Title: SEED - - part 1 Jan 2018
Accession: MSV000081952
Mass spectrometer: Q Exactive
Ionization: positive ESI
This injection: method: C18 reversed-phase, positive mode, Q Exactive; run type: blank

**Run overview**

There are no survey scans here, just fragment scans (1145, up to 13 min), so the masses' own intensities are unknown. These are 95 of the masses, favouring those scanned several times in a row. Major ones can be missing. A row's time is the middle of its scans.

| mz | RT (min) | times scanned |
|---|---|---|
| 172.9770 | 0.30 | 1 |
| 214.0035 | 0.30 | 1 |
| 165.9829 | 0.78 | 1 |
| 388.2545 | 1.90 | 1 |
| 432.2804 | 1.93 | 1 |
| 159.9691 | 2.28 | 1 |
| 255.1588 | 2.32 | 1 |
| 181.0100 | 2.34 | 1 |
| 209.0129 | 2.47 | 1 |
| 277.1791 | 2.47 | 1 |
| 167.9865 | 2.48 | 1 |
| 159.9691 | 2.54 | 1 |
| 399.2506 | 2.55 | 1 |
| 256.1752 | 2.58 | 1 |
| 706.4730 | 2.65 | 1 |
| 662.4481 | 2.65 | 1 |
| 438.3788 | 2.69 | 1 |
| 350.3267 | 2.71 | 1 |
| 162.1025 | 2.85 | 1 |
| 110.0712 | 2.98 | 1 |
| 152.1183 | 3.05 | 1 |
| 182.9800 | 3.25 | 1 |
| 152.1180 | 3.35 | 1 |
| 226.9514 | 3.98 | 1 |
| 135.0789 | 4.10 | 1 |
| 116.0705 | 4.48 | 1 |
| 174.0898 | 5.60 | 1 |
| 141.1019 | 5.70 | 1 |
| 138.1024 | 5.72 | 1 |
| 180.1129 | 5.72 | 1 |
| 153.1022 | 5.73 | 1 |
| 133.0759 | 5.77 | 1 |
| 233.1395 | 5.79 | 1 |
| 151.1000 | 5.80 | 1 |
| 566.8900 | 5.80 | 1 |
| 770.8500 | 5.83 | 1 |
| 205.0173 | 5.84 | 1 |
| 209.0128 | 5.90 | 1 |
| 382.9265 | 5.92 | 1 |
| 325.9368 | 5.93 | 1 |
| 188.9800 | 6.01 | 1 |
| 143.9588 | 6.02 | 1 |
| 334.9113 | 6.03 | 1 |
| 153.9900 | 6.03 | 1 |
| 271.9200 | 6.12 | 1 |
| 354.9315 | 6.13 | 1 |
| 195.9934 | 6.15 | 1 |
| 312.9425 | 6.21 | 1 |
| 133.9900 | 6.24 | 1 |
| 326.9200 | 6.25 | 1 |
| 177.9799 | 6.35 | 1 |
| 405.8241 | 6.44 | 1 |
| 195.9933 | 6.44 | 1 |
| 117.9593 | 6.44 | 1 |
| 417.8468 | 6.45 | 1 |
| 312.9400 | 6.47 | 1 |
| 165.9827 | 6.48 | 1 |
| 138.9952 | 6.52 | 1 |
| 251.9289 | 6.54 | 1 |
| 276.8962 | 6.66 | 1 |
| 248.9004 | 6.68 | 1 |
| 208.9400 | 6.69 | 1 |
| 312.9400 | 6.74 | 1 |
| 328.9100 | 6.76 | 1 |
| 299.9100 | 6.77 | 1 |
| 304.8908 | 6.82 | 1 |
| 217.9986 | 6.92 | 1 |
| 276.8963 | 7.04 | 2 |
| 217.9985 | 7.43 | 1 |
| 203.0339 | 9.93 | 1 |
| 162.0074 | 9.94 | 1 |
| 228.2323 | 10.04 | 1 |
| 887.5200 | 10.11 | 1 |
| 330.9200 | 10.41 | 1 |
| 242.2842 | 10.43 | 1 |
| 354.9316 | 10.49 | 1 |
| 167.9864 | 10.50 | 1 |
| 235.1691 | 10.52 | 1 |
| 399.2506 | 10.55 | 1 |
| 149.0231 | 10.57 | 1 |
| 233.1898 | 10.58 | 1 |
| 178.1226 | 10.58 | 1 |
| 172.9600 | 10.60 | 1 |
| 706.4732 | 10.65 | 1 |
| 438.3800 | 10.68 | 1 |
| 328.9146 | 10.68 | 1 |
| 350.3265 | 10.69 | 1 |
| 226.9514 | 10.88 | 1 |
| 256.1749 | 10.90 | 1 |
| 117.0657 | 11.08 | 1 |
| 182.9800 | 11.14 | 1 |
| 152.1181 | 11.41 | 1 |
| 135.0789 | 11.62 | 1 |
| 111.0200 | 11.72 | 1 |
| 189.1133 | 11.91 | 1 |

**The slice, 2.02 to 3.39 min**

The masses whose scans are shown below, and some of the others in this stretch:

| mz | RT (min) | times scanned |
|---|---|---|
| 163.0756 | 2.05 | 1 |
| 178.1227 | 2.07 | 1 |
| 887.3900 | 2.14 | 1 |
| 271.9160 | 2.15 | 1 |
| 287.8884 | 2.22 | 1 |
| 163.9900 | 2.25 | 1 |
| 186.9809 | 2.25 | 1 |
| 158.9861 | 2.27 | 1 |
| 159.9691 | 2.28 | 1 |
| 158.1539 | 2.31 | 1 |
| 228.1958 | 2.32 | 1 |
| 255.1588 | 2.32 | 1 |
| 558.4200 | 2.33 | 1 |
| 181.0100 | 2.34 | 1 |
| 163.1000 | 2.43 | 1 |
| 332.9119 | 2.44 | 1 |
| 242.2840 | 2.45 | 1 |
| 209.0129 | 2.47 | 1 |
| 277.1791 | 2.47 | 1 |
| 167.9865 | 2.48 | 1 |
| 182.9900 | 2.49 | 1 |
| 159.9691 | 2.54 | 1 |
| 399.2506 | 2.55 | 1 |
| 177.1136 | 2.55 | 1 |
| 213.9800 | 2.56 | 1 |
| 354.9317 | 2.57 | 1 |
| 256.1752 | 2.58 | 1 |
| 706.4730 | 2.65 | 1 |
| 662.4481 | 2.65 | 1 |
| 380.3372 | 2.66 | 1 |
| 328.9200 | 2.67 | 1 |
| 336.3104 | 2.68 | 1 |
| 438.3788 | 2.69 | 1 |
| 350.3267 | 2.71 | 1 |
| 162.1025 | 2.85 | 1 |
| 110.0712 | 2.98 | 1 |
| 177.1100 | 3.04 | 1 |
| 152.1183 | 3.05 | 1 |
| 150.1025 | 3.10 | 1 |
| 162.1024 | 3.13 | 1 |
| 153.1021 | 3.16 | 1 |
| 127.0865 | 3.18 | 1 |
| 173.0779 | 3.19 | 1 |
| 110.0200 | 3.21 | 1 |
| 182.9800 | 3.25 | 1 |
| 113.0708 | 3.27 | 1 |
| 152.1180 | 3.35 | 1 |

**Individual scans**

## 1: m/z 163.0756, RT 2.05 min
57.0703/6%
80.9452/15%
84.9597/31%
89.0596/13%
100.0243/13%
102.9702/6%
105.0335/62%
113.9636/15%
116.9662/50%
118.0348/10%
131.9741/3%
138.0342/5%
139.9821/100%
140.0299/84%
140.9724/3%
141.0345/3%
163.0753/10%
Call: Best ion formula, uncertain: C10H11O2+. Much of the strong signal is not assigned to this ion.

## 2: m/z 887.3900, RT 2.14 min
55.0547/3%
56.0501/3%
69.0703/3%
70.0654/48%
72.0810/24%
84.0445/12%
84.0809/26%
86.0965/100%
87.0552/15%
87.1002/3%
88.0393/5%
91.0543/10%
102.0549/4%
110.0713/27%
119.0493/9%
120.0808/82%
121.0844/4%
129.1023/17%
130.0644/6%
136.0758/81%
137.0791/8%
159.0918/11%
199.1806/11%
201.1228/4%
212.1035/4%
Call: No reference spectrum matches. Formula: undetermined.

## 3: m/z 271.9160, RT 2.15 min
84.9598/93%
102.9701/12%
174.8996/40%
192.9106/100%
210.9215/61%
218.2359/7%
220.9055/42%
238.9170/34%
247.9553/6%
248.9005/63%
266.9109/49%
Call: Likely inorganic or metal-containing ion. Confidence 0.80.

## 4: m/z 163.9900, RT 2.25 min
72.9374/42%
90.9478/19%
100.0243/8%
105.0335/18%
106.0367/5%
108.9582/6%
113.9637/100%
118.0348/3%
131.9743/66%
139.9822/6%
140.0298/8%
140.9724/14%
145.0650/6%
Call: Likely inorganic or metal-containing ion. Confidence 0.80.

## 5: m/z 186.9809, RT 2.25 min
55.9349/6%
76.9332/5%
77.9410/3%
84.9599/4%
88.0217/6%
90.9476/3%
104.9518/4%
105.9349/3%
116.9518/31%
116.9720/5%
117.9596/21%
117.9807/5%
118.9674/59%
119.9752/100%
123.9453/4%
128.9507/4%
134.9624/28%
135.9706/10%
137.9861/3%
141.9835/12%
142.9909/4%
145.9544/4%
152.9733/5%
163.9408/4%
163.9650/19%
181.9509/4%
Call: Likely inorganic or metal-containing ion. Confidence 0.80.

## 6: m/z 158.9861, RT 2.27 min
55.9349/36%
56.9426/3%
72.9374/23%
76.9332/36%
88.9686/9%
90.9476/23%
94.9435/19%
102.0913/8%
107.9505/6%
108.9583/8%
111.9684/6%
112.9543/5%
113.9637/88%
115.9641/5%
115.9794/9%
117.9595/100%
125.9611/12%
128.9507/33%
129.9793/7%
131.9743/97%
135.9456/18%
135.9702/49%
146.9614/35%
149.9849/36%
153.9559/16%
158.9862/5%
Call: Likely inorganic or metal-containing ion. Confidence 0.80.

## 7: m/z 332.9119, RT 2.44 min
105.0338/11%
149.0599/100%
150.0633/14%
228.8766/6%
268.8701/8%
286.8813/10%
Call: Likely inorganic or metal-containing ion. Confidence 0.80.

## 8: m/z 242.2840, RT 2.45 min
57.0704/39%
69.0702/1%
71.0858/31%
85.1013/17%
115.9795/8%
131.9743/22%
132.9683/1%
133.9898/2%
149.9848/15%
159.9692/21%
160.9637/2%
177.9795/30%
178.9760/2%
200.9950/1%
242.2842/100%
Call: Composition C16H36N+; not identified further. A better scan would help confirm this.

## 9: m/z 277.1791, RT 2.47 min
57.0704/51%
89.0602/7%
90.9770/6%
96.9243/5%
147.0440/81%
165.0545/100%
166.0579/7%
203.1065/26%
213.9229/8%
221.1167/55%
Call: [M+H]+ of C17H24O3; a weak lead is 3,5-Di-tert-butyl-4-hydroxycinnamic acid, (E)-, CC(C)(C)c1cc(C=CC(=O)O)cc(C(C)(C)C)c1O or something close to it. Confidence 0.52.
Candidates for C17H24O3 [M+H]+, with the chance of each:
3,5-Di-tert-butyl-4-hydroxycinnamic acid, (E)-, CC(C)(C)c1cc(C=CC(=O)O)cc(C(C)(C)C)c1O, p=0.41
6,8-ditert-butyl-2-hydroxy-2,3-dihydrochromen-4-one, CC(C)(C)c1cc2c(c(C(C)(C)C)c1)OC(O)CC2=O, p=0.04
not listed, p=0.55
Peak formulas, by exact mass:
m/z 57.0704 C4H9+
m/z 147.0440 C9H7O2+ loss of C8H18O
m/z 165.0545 C9H9O3+ loss of C8H16
m/z 203.1065 C13H15O2+ loss of C4H10O
m/z 221.1167 C13H17O3+ loss of C4H8

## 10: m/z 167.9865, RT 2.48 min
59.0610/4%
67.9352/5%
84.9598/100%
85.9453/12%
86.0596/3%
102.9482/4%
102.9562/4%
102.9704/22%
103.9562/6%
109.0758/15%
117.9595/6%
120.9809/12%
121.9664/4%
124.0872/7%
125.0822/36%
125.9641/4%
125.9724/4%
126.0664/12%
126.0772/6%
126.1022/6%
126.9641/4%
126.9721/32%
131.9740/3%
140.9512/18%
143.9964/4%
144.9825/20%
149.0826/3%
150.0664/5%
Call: Likely inorganic or metal-containing ion. Confidence 0.80.

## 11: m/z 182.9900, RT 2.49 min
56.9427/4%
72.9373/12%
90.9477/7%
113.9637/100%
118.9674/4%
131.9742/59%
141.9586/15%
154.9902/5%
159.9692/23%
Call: Likely inorganic or metal-containing ion. Confidence 0.80.

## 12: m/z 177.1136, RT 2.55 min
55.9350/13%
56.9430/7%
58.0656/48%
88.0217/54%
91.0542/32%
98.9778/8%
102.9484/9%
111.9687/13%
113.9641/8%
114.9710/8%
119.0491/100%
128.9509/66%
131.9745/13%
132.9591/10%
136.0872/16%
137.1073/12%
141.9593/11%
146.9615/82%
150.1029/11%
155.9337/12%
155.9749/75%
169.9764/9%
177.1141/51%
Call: Best ion formula, uncertain: C9H13N4+. The call may need more than this one scan. Much of the strong signal is not assigned to this ion.

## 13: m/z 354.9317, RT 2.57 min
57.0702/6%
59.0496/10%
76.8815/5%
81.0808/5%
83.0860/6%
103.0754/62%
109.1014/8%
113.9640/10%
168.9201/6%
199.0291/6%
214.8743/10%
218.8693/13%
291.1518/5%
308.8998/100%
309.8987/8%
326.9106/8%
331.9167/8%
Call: Likely inorganic or metal-containing ion. Confidence 0.80.

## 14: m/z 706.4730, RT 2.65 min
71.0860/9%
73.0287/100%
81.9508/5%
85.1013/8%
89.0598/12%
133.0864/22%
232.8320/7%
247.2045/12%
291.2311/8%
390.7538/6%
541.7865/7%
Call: Likely formula C36H64O12 ([M+NH4]+, ion C36H68NO12+). A better scan would help confirm this. Confidence 0.86.
Candidates for C36H64O12 [M+NH4]+, with the chance of each:
CCCCCCCCCc1ccc(OCCOCCOCCOCCOCCOCCOCCOCCOCCOCCOC=O)cc1 (in silico), p=0.12
CCCCCCCCCc1ccc(OCCOCCOCCOCCOCCOCCOCCOCCOCCOCC(=O)OC)cc1, p=0.06
CCCCCCCCCc1ccc(OCCOCCOCCOCCOCCOCCOCCOCCOCCOCCC(=O)O)cc1, p=0.06
not listed, p=0.76
Peak formulas, by exact mass:
m/z 71.0860 C5H11+
m/z 73.0287 C3H5O2+
m/z 85.1013 C6H13+
m/z 89.0598 C4H9O2+
m/z 133.0864 C6H13O3+
m/z 291.2311 C19H31O2+

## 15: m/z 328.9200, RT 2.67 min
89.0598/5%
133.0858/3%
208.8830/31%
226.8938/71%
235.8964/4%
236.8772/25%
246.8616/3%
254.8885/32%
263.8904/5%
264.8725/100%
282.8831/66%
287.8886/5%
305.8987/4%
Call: Likely inorganic or metal-containing ion. Confidence 0.80.

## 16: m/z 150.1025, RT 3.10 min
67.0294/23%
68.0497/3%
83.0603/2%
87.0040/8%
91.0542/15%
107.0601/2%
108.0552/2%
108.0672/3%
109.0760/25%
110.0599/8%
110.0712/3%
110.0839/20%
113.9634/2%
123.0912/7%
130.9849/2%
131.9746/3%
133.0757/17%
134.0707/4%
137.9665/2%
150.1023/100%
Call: Composition C8H12N3+; not identified further. Confidence 1.00.
Peak formulas, by exact mass:
m/z 67.0294 C3H3N2+ loss of C5H9N
m/z 68.0497 C4H6N+ loss of C4H6N2
m/z 83.0603 C4H7N2+ loss of C4H5N
m/z 91.0542 C7H7+ loss of CH5N3
m/z 107.0601 C6H7N2+ loss of C2H5N
m/z 108.0552 C5H6N3+ loss of C3H6
m/z 109.0760 C6H9N2+ loss of C2H3N
m/z 110.0712 C5H8N3+ loss of C3H4
m/z 123.0912 C7H11N2+ loss of HCN
m/z 133.0757 C8H9N2+ loss of NH3
m/z 134.0707 C7H8N3+ loss of CH4
m/z 150.1023 C8H12N3+ (precursor)

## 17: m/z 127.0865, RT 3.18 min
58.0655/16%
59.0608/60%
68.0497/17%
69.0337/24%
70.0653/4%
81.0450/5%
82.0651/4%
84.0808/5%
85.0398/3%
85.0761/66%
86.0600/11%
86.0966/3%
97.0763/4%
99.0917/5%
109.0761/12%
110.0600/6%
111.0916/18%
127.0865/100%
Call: Likely formula C6H10N2O ([M+H]+, ion C6H11N2O+). Confidence 0.88.
Candidates for C6H10N2O [M+H]+, with the chance of each:
2,4-dimethyl-4,5-dihydro-1H-pyrimidin-6-one, CC1=NC(C)CC(=O)N1, p=0.10
2,5-dimethyl-4,5-dihydro-1H-pyrimidin-6-one, CC1=NCC(C)C(=O)N1, p=0.07
not listed, p=0.83
Peak formulas, by exact mass:
m/z 58.0655 C3H8N+ loss of C3H3NO
m/z 59.0608 C2H7N2+ loss of C4H4O
m/z 68.0497 C4H6N+ loss of C2H5NO
m/z 69.0337 C4H5O+ loss of C2H6N2
m/z 70.0653 C4H8N+ loss of C2H3NO
m/z 81.0450 C4H5N2+ loss of C2H6O
m/z 82.0651 C5H8N+ loss of CH3NO
m/z 84.0808 C5H10N+ loss of HNCO
m/z 85.0398 C3H5N2O+ loss of C3H6
m/z 85.0761 C4H9N2+ loss of C2H2O
m/z 86.0600 C4H8NO+ loss of C2H3N
m/z 97.0763 C5H9N2+ loss of CH2O
m/z 99.0917 C5H11N2+ loss of CO
m/z 109.0761 C6H9N2+ loss of H2O
m/z 110.0600 C6H8NO+ loss of NH3
m/z 127.0865 C6H11N2O+ (precursor)

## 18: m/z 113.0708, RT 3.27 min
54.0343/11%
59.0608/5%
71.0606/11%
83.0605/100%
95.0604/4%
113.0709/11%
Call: Composition C5H9N2O+; not identified further. Confidence 1.00.
Candidates for C5H8N2O [M+H]+, with the chance of each:
2H-pyrimidin-1-ylmethanol, OCN1C=CC=NC1, p=0.12
N#CCCN1COC1 (in silico), p=0.03
not listed, p=0.85
Peak formulas, by exact mass:
m/z 54.0343 C3H4N+ loss of C2H5NO
m/z 59.0608 C2H7N2+ loss of C3H2O
m/z 71.0606 C3H7N2+ loss of C2H2O
m/z 83.0605 C4H7N2+ loss of CH2O
m/z 95.0604 C5H7N2+ loss of H2O
m/z 113.0709 C5H9N2O+ (precursor)

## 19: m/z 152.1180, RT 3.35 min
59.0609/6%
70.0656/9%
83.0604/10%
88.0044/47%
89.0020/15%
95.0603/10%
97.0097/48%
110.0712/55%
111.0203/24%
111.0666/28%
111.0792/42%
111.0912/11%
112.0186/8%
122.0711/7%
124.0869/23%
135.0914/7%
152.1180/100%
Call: Composition C8H14N3+; not identified further. This ion alone may not settle the call. Confidence 0.98.
Peak formulas, by exact mass:
m/z 59.0609 C2H7N2+ loss of C6H7N
m/z 70.0656 C4H8N+ loss of C4H6N2
m/z 83.0604 C4H7N2+ loss of C4H7N
m/z 95.0603 C5H7N2+ loss of C3H7N
m/z 110.0712 C5H8N3+ loss of C3H6
m/z 111.0912 C6H11N2+ loss of C2H3N
m/z 122.0711 C6H8N3+ loss of C2H6
m/z 124.0869 C6H10N3+ loss of C2H4
m/z 135.0914 C8H11N2+ loss of NH3
m/z 152.1180 C8H14N3+ (precursor)

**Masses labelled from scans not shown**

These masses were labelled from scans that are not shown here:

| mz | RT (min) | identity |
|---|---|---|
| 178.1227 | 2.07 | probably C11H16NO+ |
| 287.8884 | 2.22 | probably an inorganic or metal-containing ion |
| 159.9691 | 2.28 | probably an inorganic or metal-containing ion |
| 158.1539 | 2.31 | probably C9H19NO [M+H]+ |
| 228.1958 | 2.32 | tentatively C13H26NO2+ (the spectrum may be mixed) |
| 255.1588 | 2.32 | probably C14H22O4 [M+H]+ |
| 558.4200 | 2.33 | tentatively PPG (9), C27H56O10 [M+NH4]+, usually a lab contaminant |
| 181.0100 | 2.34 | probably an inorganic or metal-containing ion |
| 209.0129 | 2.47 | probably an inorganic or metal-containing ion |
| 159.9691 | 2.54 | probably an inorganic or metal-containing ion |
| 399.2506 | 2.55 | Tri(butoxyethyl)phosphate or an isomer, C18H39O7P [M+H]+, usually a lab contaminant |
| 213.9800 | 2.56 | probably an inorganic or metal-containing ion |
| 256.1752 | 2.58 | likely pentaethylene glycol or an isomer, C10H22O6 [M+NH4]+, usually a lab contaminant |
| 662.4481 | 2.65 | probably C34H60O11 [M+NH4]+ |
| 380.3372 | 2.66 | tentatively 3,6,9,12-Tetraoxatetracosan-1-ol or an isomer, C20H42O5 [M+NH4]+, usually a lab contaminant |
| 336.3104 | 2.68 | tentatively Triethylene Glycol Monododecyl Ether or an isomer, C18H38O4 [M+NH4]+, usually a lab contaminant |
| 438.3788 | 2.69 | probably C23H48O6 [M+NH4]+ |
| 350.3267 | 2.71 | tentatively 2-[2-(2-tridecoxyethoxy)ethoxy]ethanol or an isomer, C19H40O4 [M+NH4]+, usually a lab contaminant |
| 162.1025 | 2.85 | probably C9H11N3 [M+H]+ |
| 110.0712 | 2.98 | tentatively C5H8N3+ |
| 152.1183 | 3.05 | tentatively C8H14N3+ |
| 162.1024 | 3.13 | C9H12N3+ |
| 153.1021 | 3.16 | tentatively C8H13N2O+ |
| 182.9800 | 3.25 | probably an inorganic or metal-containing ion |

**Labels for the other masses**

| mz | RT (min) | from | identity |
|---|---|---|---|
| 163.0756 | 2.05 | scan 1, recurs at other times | tentatively C10H11O2+ (the spectrum may be mixed) (perhaps background, or a peak's tail) |
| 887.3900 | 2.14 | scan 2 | unlabelled |
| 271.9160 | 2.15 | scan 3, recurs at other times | probably an inorganic or metal-containing ion (perhaps background, or a peak's tail) |
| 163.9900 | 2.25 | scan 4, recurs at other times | probably an inorganic or metal-containing ion (perhaps background, or a peak's tail) |
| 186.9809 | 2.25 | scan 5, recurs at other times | probably an inorganic or metal-containing ion (perhaps background, or a peak's tail) |
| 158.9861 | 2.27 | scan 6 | probably an inorganic or metal-containing ion |
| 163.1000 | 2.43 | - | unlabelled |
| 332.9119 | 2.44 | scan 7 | probably an inorganic or metal-containing ion |
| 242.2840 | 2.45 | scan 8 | probably C16H36N+ |
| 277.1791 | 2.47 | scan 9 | tentatively 3,5-Di-tert-butyl-4-hydroxycinnamic acid, (E)- or an isomer, C17H24O3 [M+H]+, usually a lab contaminant |
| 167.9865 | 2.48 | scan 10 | probably an inorganic or metal-containing ion |
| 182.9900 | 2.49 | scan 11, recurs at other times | probably an inorganic or metal-containing ion (perhaps background, or a peak's tail) |
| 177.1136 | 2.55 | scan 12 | tentatively C9H13N4+ (the spectrum may be mixed) |
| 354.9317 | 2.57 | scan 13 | probably an inorganic or metal-containing ion |
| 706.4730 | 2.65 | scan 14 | probably C36H64O12 [M+NH4]+ |
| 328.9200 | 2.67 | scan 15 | probably an inorganic or metal-containing ion |
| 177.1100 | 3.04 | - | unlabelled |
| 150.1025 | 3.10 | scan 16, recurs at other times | C8H12N3+ (perhaps background, or a peak's tail) |
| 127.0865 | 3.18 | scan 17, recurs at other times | probably C6H10N2O [M+H]+ (perhaps background, or a peak's tail) |
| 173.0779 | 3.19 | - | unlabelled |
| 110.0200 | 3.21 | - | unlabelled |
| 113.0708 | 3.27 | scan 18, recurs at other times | C5H9N2O+ (perhaps background, or a peak's tail) |
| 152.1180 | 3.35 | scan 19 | probably C8H14N3+ |